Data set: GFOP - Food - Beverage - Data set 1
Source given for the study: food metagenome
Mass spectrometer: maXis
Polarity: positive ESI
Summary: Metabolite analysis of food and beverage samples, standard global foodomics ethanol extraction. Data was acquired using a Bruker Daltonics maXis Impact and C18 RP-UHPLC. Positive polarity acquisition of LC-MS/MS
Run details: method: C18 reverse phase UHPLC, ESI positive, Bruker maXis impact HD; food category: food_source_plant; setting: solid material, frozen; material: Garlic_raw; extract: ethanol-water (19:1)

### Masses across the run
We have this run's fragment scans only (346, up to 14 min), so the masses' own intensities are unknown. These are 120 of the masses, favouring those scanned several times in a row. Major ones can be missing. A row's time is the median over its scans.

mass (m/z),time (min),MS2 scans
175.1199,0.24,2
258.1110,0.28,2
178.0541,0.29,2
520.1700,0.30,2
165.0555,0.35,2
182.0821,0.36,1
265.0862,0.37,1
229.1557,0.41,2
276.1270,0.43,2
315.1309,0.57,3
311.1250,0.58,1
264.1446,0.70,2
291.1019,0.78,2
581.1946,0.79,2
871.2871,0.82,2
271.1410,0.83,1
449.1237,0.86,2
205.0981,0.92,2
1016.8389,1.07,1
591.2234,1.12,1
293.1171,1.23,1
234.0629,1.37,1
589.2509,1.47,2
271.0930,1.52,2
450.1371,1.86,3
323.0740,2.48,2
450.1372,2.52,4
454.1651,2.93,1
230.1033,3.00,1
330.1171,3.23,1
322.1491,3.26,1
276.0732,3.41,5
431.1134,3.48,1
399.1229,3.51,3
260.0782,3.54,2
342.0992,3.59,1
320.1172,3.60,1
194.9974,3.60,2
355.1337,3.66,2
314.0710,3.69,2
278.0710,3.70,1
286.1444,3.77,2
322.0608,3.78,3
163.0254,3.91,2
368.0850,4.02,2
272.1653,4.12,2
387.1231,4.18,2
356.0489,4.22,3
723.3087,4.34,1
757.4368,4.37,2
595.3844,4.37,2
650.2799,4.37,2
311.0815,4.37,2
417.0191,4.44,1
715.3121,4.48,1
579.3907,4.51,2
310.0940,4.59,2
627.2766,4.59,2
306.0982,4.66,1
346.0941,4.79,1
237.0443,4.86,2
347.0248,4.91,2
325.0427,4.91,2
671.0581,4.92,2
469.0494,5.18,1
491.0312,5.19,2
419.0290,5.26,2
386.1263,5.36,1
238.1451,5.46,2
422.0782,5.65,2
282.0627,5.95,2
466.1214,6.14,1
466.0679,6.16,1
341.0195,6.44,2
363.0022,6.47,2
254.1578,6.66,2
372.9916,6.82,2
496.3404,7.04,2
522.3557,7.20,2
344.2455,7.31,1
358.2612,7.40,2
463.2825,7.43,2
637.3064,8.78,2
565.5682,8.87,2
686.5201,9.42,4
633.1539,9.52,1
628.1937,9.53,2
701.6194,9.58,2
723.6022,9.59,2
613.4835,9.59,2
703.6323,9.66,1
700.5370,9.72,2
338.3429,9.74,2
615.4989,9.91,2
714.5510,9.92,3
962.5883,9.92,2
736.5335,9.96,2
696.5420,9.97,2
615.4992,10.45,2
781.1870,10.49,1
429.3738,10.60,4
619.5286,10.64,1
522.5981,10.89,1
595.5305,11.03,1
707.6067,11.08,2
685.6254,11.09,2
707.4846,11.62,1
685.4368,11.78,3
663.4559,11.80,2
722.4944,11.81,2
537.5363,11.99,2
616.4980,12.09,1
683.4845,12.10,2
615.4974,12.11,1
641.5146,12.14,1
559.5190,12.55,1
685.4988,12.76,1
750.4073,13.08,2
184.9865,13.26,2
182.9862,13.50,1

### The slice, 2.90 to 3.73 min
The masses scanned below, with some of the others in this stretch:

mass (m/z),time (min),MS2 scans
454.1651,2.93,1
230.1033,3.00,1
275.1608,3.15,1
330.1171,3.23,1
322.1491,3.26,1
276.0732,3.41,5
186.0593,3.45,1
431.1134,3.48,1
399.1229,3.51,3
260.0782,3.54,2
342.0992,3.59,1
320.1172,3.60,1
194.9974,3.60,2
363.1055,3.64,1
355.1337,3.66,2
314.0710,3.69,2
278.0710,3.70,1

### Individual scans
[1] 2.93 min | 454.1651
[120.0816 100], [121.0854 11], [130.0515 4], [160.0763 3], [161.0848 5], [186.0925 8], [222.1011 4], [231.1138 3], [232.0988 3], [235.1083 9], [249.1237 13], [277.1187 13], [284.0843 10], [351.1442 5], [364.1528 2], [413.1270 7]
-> Likely formula C20H27N3O7S ([M+H]+, ion C20H28N3O7S+). Likely class: Carboxylic acids and derivatives.
Structure candidates for C20H27N3O7S [M+H]+, most likely first: C=CC[S+]([O-])CC(NC(=O)C(Cc1ccccc1)NC(=O)CCC(N)C(=O)O)C(=O)O (in silico) (0.16); something else (0.84)
Annotated peaks: 120.0816 C8H10N+; 130.0515 C5H8NO3+; 186.0925 C12H12NO+; 235.1083 C12H15N2O3+; 249.1237 C13H17N2O3+; 277.1187 C14H17N2O4+ (C6H11NO3S lost); 284.0843 C12H16N2O4S+•; 351.1442 C18H23O7+ (C2H5N3S lost)

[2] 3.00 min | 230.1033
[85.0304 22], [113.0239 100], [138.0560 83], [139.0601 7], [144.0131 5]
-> Tentative formulas, best first: C10H16NO5+ 0.58. If right, neutral C10H15NO5, [M+H]+. If C10H16NO5+: peaks explained: 138.0560 C7H8NO2+, 113.0239 C5H5O3+.

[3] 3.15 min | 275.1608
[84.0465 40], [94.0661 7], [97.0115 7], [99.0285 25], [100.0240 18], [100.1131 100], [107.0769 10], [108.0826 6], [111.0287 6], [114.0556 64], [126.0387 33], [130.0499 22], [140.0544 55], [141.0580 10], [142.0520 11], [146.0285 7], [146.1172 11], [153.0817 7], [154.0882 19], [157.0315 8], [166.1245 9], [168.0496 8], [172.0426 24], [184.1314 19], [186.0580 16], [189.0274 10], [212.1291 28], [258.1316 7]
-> Likely formula C12H22N2O5 ([M+H]+, ion C12H23N2O5+).

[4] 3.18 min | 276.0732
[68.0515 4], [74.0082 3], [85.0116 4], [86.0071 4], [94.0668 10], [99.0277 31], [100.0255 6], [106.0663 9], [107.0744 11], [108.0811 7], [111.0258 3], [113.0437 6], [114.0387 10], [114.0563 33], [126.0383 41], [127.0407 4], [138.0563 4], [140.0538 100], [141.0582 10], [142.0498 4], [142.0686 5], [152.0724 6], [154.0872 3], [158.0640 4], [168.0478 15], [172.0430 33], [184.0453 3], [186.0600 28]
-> Likely formula C11H17NO3S2 ([M+H]+, ion C11H18NO3S2+). Likely class: Carboxylic acids and derivatives.
Annotated peaks: 94.0668 C6H8N+ (C5H10O3S2 lost); 99.0277 C5H7S+ (C6H11NO3S lost); 106.0663 C7H8N+ (C4H10O3S2 lost); 107.0744 C7H9N+•; 108.0811 C7H10N+ (C4H8O3S2 lost); 113.0437 C6H9S+ (C5H9NO3S lost); 114.0387 C5H8NS+ (C6H10O3S lost); 114.0563 C5H8NO2+ (C6H10OS2 lost); 126.0383 C6H8NS+ (C5H10O3S lost); 140.0538 C7H10NS+ (C4H8O3S lost); 142.0686 C7H12NS+ (C4H6O3S lost); 152.0724 C8H10NO2+ (C3H8OS2 lost); 158.0640 C7H12NOS+ (C4H6O2S lost); 168.0478 C8H10NOS+ (C3H8O2S lost); 172.0430 C7H10NO2S+ (C4H8OS lost); 186.0600 C8H12NO2S+ (C3H6OS lost)

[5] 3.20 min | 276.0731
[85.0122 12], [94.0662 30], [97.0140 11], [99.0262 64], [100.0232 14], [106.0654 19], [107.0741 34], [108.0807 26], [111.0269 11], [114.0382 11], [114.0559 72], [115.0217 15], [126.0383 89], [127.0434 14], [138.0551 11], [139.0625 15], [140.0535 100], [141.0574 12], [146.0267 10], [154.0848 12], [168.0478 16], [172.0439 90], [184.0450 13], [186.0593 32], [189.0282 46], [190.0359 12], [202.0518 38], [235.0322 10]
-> Likely formula C11H17NO3S2 ([M+H]+, ion C11H18NO3S2+). Likely class: Carboxylic acids and derivatives.
Annotated peaks: 85.0122 C4H5S+ (C7H13NO3S lost); 94.0662 C6H8N+ (C5H10O3S2 lost); 99.0262 C5H7S+ (C6H11NO3S lost); 100.0232 C4H6NS+ (C7H12O3S lost); 106.0654 C7H8N+ (C4H10O3S2 lost); 107.0741 C7H9N+•; 108.0807 C7H10N+ (C4H8O3S2 lost); 111.0269 C6H7S+ (C5H11NO3S lost); 114.0382 C5H8NS+ (C6H10O3S lost); 114.0559 C5H8NO2+ (C6H10OS2 lost); 115.0217 C5H7OS+ (C6H11NO2S lost); 126.0383 C6H8NS+ (C5H10O3S lost); 138.0551 C7H8NO2+ (C4H10OS2 lost); 139.0625 C7H9NO2+•; 140.0535 C7H10NS+ (C4H8O3S lost); 168.0478 C8H10NOS+ (C3H8O2S lost); 172.0439 C7H10NO2S+ (C4H8OS lost); 184.0450 C8H10NO2S+ (C3H8OS lost); 186.0593 C8H12NO2S+ (C3H6OS lost); 190.0359 C7H12NOS2+ (C4H6O2 lost)

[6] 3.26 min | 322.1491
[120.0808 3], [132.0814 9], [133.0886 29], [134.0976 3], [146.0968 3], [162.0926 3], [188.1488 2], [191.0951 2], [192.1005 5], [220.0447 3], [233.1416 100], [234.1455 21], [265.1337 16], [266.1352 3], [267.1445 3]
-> Low-mass fragments fit 132.0814 C9H10N+. Tentative formulas, best first: C17H24NO3S+ 0.19.

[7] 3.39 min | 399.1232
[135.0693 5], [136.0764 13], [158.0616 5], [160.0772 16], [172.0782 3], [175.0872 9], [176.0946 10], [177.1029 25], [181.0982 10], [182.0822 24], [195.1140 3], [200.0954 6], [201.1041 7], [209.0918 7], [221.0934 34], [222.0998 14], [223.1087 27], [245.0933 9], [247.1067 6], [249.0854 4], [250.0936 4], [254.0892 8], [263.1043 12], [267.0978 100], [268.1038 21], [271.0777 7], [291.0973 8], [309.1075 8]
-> Tentative formulas, best first: C17H23N2O7S+ 0.15.

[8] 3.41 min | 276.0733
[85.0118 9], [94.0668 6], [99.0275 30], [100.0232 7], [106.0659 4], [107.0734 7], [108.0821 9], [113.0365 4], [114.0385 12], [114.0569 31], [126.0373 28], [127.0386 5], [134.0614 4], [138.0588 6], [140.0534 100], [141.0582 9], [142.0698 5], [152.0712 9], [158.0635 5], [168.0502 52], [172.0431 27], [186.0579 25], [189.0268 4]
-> Likely formula C11H17NO3S2 ([M+H]+, ion C11H18NO3S2+). Likely class: Carboxylic acids and derivatives.
Annotated peaks: 85.0118 C4H5S+ (C7H13NO3S lost); 94.0668 C6H8N+ (C5H10O3S2 lost); 99.0275 C5H7S+ (C6H11NO3S lost); 100.0232 C4H6NS+ (C7H12O3S lost); 106.0659 C7H8N+ (C4H10O3S2 lost); 108.0821 C7H10N+ (C4H8O3S2 lost); 114.0385 C5H8NS+ (C6H10O3S lost); 126.0373 C6H8NS+ (C5H10O3S lost); 134.0614 C8H8NO+; 138.0588 C4H12NO2S+ (C7H6OS lost); 140.0534 C7H10NS+ (C4H8O3S lost); 142.0698 C7H12NS+ (C4H6O3S lost); 152.0712 C8H10NO2+ (C3H8OS2 lost); 158.0635 C7H12NOS+ (C4H6O2S lost); 172.0431 C7H10NO2S+ (C4H8OS lost)

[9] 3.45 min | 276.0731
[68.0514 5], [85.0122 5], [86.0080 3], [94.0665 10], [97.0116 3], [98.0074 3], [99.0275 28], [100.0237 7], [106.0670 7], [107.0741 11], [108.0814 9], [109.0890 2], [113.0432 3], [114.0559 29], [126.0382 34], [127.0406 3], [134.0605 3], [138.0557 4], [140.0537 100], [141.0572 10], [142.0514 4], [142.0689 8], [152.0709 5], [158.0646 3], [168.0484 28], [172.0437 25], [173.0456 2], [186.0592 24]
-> Likely formula C11H17NO3S2 ([M+H]+, ion C11H18NO3S2+). Likely class: Carboxylic acids and derivatives.
Annotated peaks: 85.0122 C4H5S+ (C7H13NO3S lost); 94.0665 C6H8N+ (C5H10O3S2 lost); 99.0275 C5H7S+ (C6H11NO3S lost); 106.0670 C7H8N+ (C4H10O3S2 lost); 107.0741 C7H9N+•; 108.0814 C7H10N+ (C4H8O3S2 lost); 114.0559 C5H8NO2+ (C6H10OS2 lost); 126.0382 C6H8NS+ (C5H10O3S lost); 138.0557 C7H8NO2+ (C4H10OS2 lost); 140.0537 C7H10NS+ (C4H8O3S lost); 142.0514 C6H8NO3+ (C5H10S2 lost); 142.0689 C7H12NS+ (C4H6O3S lost); 152.0709 C8H10NO2+ (C3H8OS2 lost); 168.0484 C8H10NOS+ (C3H8O2S lost); 172.0437 C7H10NO2S+ (C4H8OS lost); 186.0592 C8H12NO2S+ (C3H6OS lost)

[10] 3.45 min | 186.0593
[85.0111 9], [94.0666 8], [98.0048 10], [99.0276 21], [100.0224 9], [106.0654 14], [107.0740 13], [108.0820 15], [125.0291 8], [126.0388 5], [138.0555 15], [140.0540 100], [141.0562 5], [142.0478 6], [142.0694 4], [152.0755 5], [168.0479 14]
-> Composition C8H12NO2S+; not identified further.
Annotated peaks: 85.0111 C4H5S+ (C4H7NO2 lost); 94.0666 C6H8N+ (C2H4O2S lost); 99.0276 C5H7S+ (C3H5NO2 lost); 100.0224 C4H6NS+ (C4H6O2 lost); 106.0654 C7H8N+ (CH4O2S lost); 107.0740 C7H9N+•; 108.0820 C7H10N+ (CH2O2S lost); 126.0388 C6H8NS+ (C2H4O2 lost); 138.0555 C7H8NO2+ (CH4S lost); 140.0540 C7H10NS+ (CH2O2 lost); 142.0694 C7H12NS+ (CO2 lost); 168.0479 C8H10NOS+ (H2O lost)

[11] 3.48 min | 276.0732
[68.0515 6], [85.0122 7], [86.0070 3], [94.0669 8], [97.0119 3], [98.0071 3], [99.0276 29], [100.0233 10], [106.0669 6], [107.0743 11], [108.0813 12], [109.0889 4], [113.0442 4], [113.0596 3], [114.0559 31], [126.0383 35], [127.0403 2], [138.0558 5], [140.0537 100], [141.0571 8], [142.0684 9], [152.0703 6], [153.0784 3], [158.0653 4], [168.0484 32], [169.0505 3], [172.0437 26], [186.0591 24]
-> Likely formula C11H17NO3S2 ([M+H]+, ion C11H18NO3S2+). Likely class: Carboxylic acids and derivatives.
Annotated peaks: 85.0122 C4H5S+ (C7H13NO3S lost); 94.0669 C6H8N+ (C5H10O3S2 lost); 99.0276 C5H7S+ (C6H11NO3S lost); 100.0233 C4H6NS+ (C7H12O3S lost); 106.0669 C7H8N+ (C4H10O3S2 lost); 107.0743 C7H9N+•; 108.0813 C7H10N+ (C4H8O3S2 lost); 114.0559 C5H8NO2+ (C6H10OS2 lost); 126.0383 C6H8NS+ (C5H10O3S lost); 138.0558 C7H8NO2+ (C4H10OS2 lost); 140.0537 C7H10NS+ (C4H8O3S lost); 142.0684 C7H12NS+ (C4H6O3S lost); 152.0703 C8H10NO2+ (C3H8OS2 lost); 168.0484 C8H10NOS+ (C3H8O2S lost); 172.0437 C7H10NO2S+ (C4H8OS lost); 186.0591 C8H12NO2S+ (C3H6OS lost)

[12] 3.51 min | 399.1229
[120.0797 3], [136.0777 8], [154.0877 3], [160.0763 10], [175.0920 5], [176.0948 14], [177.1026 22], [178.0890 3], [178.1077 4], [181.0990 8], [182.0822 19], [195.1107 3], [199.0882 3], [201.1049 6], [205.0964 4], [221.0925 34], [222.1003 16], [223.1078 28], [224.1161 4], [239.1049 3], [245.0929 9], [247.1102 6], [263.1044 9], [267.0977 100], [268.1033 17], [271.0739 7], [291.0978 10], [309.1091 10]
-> Low-mass fragments fit 136.0777 C8H10NO+. Tentative formulas, best first: C17H23N2O7S+ 0.16.

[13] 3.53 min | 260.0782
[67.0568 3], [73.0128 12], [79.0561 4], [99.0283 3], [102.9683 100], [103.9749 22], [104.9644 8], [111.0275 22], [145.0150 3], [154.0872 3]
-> Tentative formulas, best first: C11H18NO2S2+ 0.30.

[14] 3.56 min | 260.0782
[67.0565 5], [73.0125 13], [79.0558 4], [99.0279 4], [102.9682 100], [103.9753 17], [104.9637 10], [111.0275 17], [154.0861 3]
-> Tentative formulas, best first: C11H18NO2S2+ 0.43.

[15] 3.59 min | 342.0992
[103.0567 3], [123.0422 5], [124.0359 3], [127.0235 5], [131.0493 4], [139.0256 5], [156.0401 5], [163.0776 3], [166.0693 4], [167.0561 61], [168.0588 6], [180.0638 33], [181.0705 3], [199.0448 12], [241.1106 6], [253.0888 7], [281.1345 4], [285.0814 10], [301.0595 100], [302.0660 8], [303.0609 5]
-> Tentative composition C18H16NO6+. This ion alone may not settle the call.

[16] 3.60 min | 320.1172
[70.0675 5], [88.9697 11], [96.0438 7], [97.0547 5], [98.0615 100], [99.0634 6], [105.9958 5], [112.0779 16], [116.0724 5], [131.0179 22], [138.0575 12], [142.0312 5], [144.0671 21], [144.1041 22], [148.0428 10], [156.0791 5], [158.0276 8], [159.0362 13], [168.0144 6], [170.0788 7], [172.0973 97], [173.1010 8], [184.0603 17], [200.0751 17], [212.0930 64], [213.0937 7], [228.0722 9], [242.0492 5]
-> Low-mass fragments fit 144.0671 C6H10NO3+, 116.0724 C5H10NO2+, 98.0615 C5H8NO+.

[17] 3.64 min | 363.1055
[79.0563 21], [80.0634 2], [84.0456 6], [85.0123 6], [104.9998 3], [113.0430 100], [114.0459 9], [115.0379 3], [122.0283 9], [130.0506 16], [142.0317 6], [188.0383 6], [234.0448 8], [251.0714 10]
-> Likely formula C14H22N2O5S2 ([M+H]+, ion C14H23N2O5S2+).
Structure candidates for C14H22N2O5S2 [M+H]+, most likely first: O=C(CCC(NCC=CC=CCS)C(=O)O)NC(CS)C(=O)O (in silico) (0.20); something else (0.80)
Annotated peaks: 84.0456 C4H6NO+; 85.0123 C4H5S+; 113.0430 C6H9S+; 122.0283 C3H8NO2S+; 130.0506 C5H8NO3+; 188.0383 C7H10NO3S+ (C7H13NO2S lost); 234.0448 C8H12NO5S+ (C6H11NS lost); 251.0714 C8H15N2O5S+ (C6H8S lost)

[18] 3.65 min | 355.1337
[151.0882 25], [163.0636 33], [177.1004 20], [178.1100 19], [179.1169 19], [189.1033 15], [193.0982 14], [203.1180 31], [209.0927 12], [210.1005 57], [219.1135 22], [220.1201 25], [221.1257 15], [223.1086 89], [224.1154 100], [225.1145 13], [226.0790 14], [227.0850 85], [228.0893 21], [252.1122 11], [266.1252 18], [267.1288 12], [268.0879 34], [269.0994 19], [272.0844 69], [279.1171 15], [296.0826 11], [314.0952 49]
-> Tentative formulas, best first: C16H23N2O5S+ 0.14.

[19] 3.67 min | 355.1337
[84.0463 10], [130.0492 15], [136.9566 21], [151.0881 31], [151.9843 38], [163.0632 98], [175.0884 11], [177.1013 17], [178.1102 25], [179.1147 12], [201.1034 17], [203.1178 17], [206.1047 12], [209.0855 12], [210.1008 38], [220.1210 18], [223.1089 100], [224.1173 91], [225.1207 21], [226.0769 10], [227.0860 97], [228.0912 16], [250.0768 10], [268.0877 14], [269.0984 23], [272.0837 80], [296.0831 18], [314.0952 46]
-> Tentative formulas, best first: C16H23N2O5S+ 0.14.

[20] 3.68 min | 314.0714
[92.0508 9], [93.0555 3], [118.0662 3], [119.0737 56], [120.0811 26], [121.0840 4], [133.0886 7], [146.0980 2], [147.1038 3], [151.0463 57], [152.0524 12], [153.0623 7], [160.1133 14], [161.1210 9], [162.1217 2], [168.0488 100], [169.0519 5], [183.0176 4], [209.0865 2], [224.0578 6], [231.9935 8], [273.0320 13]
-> Low-mass fragments fit 160.1133 C11H14N+, 120.0811 C8H10N+, 92.0508 C6H6N+. Tentative formulas, best first: C13H16NO6S+ 0.16.

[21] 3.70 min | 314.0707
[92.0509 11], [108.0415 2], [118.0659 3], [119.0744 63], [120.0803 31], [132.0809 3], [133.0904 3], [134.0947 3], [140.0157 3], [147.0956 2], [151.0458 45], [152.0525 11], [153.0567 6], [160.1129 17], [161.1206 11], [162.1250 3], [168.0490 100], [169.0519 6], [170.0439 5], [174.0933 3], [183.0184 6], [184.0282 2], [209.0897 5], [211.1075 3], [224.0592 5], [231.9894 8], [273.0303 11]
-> Low-mass fragments fit 160.1129 C11H14N+, 92.0509 C6H6N+. Tentative formulas, best first: C13H16NO6S+ 0.45.

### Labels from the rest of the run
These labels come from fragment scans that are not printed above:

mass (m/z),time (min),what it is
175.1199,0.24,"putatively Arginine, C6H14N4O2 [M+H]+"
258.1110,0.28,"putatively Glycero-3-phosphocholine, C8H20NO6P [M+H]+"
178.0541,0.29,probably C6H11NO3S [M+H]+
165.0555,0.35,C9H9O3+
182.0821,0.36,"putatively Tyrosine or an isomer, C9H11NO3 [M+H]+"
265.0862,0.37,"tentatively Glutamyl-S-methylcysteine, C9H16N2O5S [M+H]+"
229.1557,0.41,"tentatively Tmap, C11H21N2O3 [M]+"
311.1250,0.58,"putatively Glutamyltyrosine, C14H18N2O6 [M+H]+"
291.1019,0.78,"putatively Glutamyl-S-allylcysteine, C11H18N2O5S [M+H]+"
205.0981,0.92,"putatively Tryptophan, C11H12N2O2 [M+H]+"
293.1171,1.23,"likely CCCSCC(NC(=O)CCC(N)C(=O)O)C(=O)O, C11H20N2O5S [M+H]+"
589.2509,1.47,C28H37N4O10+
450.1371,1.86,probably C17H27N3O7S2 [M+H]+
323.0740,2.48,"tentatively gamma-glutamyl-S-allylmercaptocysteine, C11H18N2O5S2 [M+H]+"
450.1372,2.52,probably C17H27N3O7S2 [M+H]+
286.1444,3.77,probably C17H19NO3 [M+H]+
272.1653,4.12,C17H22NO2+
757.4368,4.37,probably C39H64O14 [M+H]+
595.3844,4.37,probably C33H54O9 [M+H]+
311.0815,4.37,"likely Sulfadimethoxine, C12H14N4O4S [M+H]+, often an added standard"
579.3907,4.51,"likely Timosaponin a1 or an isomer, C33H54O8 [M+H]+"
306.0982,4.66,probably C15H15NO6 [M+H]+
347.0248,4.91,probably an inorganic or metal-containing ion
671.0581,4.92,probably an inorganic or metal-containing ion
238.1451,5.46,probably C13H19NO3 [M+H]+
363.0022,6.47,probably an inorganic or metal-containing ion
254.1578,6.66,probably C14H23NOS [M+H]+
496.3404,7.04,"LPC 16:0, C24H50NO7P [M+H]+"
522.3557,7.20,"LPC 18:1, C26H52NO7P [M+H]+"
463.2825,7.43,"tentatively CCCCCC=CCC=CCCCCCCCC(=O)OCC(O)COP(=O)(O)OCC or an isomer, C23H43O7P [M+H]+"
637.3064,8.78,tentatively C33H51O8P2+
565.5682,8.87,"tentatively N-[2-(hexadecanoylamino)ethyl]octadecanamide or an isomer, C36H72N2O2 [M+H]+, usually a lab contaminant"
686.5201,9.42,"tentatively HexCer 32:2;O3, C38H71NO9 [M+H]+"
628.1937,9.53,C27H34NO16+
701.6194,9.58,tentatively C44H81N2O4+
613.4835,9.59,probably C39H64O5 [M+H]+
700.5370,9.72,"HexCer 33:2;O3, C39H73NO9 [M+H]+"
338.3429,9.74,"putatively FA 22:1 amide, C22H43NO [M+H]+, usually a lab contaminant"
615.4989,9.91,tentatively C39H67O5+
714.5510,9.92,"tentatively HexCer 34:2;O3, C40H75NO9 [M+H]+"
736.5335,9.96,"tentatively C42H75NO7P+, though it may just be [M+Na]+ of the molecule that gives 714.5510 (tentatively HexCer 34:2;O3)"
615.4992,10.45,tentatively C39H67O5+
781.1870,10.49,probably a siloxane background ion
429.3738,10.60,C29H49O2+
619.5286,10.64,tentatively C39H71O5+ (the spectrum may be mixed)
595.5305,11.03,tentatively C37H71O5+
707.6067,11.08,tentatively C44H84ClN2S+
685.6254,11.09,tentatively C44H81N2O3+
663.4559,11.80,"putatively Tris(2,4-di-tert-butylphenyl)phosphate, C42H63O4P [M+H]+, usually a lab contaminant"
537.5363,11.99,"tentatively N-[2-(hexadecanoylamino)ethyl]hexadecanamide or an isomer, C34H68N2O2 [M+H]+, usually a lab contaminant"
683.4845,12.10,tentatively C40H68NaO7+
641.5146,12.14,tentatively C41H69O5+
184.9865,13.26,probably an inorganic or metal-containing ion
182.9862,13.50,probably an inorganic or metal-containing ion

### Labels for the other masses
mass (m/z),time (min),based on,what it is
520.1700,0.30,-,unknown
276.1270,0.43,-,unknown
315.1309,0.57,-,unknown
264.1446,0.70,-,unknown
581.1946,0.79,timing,probably [2M+H]+ of the molecule that gives 291.1019 (putatively Glutamyl-S-allylcysteine)
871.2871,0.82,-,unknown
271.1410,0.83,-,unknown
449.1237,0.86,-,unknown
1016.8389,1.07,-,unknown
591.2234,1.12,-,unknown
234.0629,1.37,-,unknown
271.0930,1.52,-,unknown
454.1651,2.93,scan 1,probably C20H27N3O7S [M+H]+
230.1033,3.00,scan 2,unknown
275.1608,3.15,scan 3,probably C12H22N2O5 [M+H]+
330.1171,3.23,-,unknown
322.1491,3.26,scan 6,unknown
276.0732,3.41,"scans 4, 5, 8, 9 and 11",probably C11H17NO3S2 [M+H]+
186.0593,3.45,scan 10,C8H12NO2S+
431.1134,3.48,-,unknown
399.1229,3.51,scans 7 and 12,unknown
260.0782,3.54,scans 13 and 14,unknown
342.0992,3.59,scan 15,tentatively C18H16NO6+
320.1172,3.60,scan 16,unknown
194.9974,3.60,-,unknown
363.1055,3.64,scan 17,probably C14H22N2O5S2 [M+H]+
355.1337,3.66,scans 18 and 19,unknown
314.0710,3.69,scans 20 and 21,unknown
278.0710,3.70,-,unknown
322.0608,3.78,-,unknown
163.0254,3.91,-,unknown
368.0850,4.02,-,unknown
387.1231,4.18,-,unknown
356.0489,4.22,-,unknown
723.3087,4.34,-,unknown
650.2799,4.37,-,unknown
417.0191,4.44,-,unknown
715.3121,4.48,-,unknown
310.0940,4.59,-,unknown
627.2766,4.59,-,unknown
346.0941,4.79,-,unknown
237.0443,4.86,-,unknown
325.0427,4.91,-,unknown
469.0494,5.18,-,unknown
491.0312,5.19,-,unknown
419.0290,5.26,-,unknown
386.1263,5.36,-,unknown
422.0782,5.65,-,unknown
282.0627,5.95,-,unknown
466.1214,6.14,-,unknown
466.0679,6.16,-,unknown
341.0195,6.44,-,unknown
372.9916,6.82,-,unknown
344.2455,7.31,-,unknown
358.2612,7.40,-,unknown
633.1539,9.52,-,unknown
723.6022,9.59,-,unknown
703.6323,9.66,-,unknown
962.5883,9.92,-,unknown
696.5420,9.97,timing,probably [M+H-H2O]+ of the molecule that gives 714.5510 (tentatively HexCer 34:2;O3)
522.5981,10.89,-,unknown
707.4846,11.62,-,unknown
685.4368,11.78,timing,"probably [M+Na]+ of the molecule that gives 663.4559 (putatively Tris(2,4-di-tert-butylphenyl)phosphate), usually a lab contaminant"
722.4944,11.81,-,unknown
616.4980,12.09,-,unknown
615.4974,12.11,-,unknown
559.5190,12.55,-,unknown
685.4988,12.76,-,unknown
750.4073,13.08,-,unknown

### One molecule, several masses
- At 0.78 min, 2 masses probably come from one molecule, putatively Glutamyl-S-allylcysteine (C11H18N2O5S): 291.1019 [M+H]+ and 581.1946 [2M+H]+.
- At 9.92 min, 2 masses probably come from one molecule, tentatively HexCer 34:2;O3 (C40H75NO9): 714.5510 [M+H]+ and 696.5420 [M+H-H2O]+.
- At 11.80 min, 2 masses probably come from one molecule, putatively Tris(2,4-di-tert-butylphenyl)phosphate (C42H63O4P), usually a lab contaminant: 663.4559 [M+H]+ and 685.4368 [M+Na]+.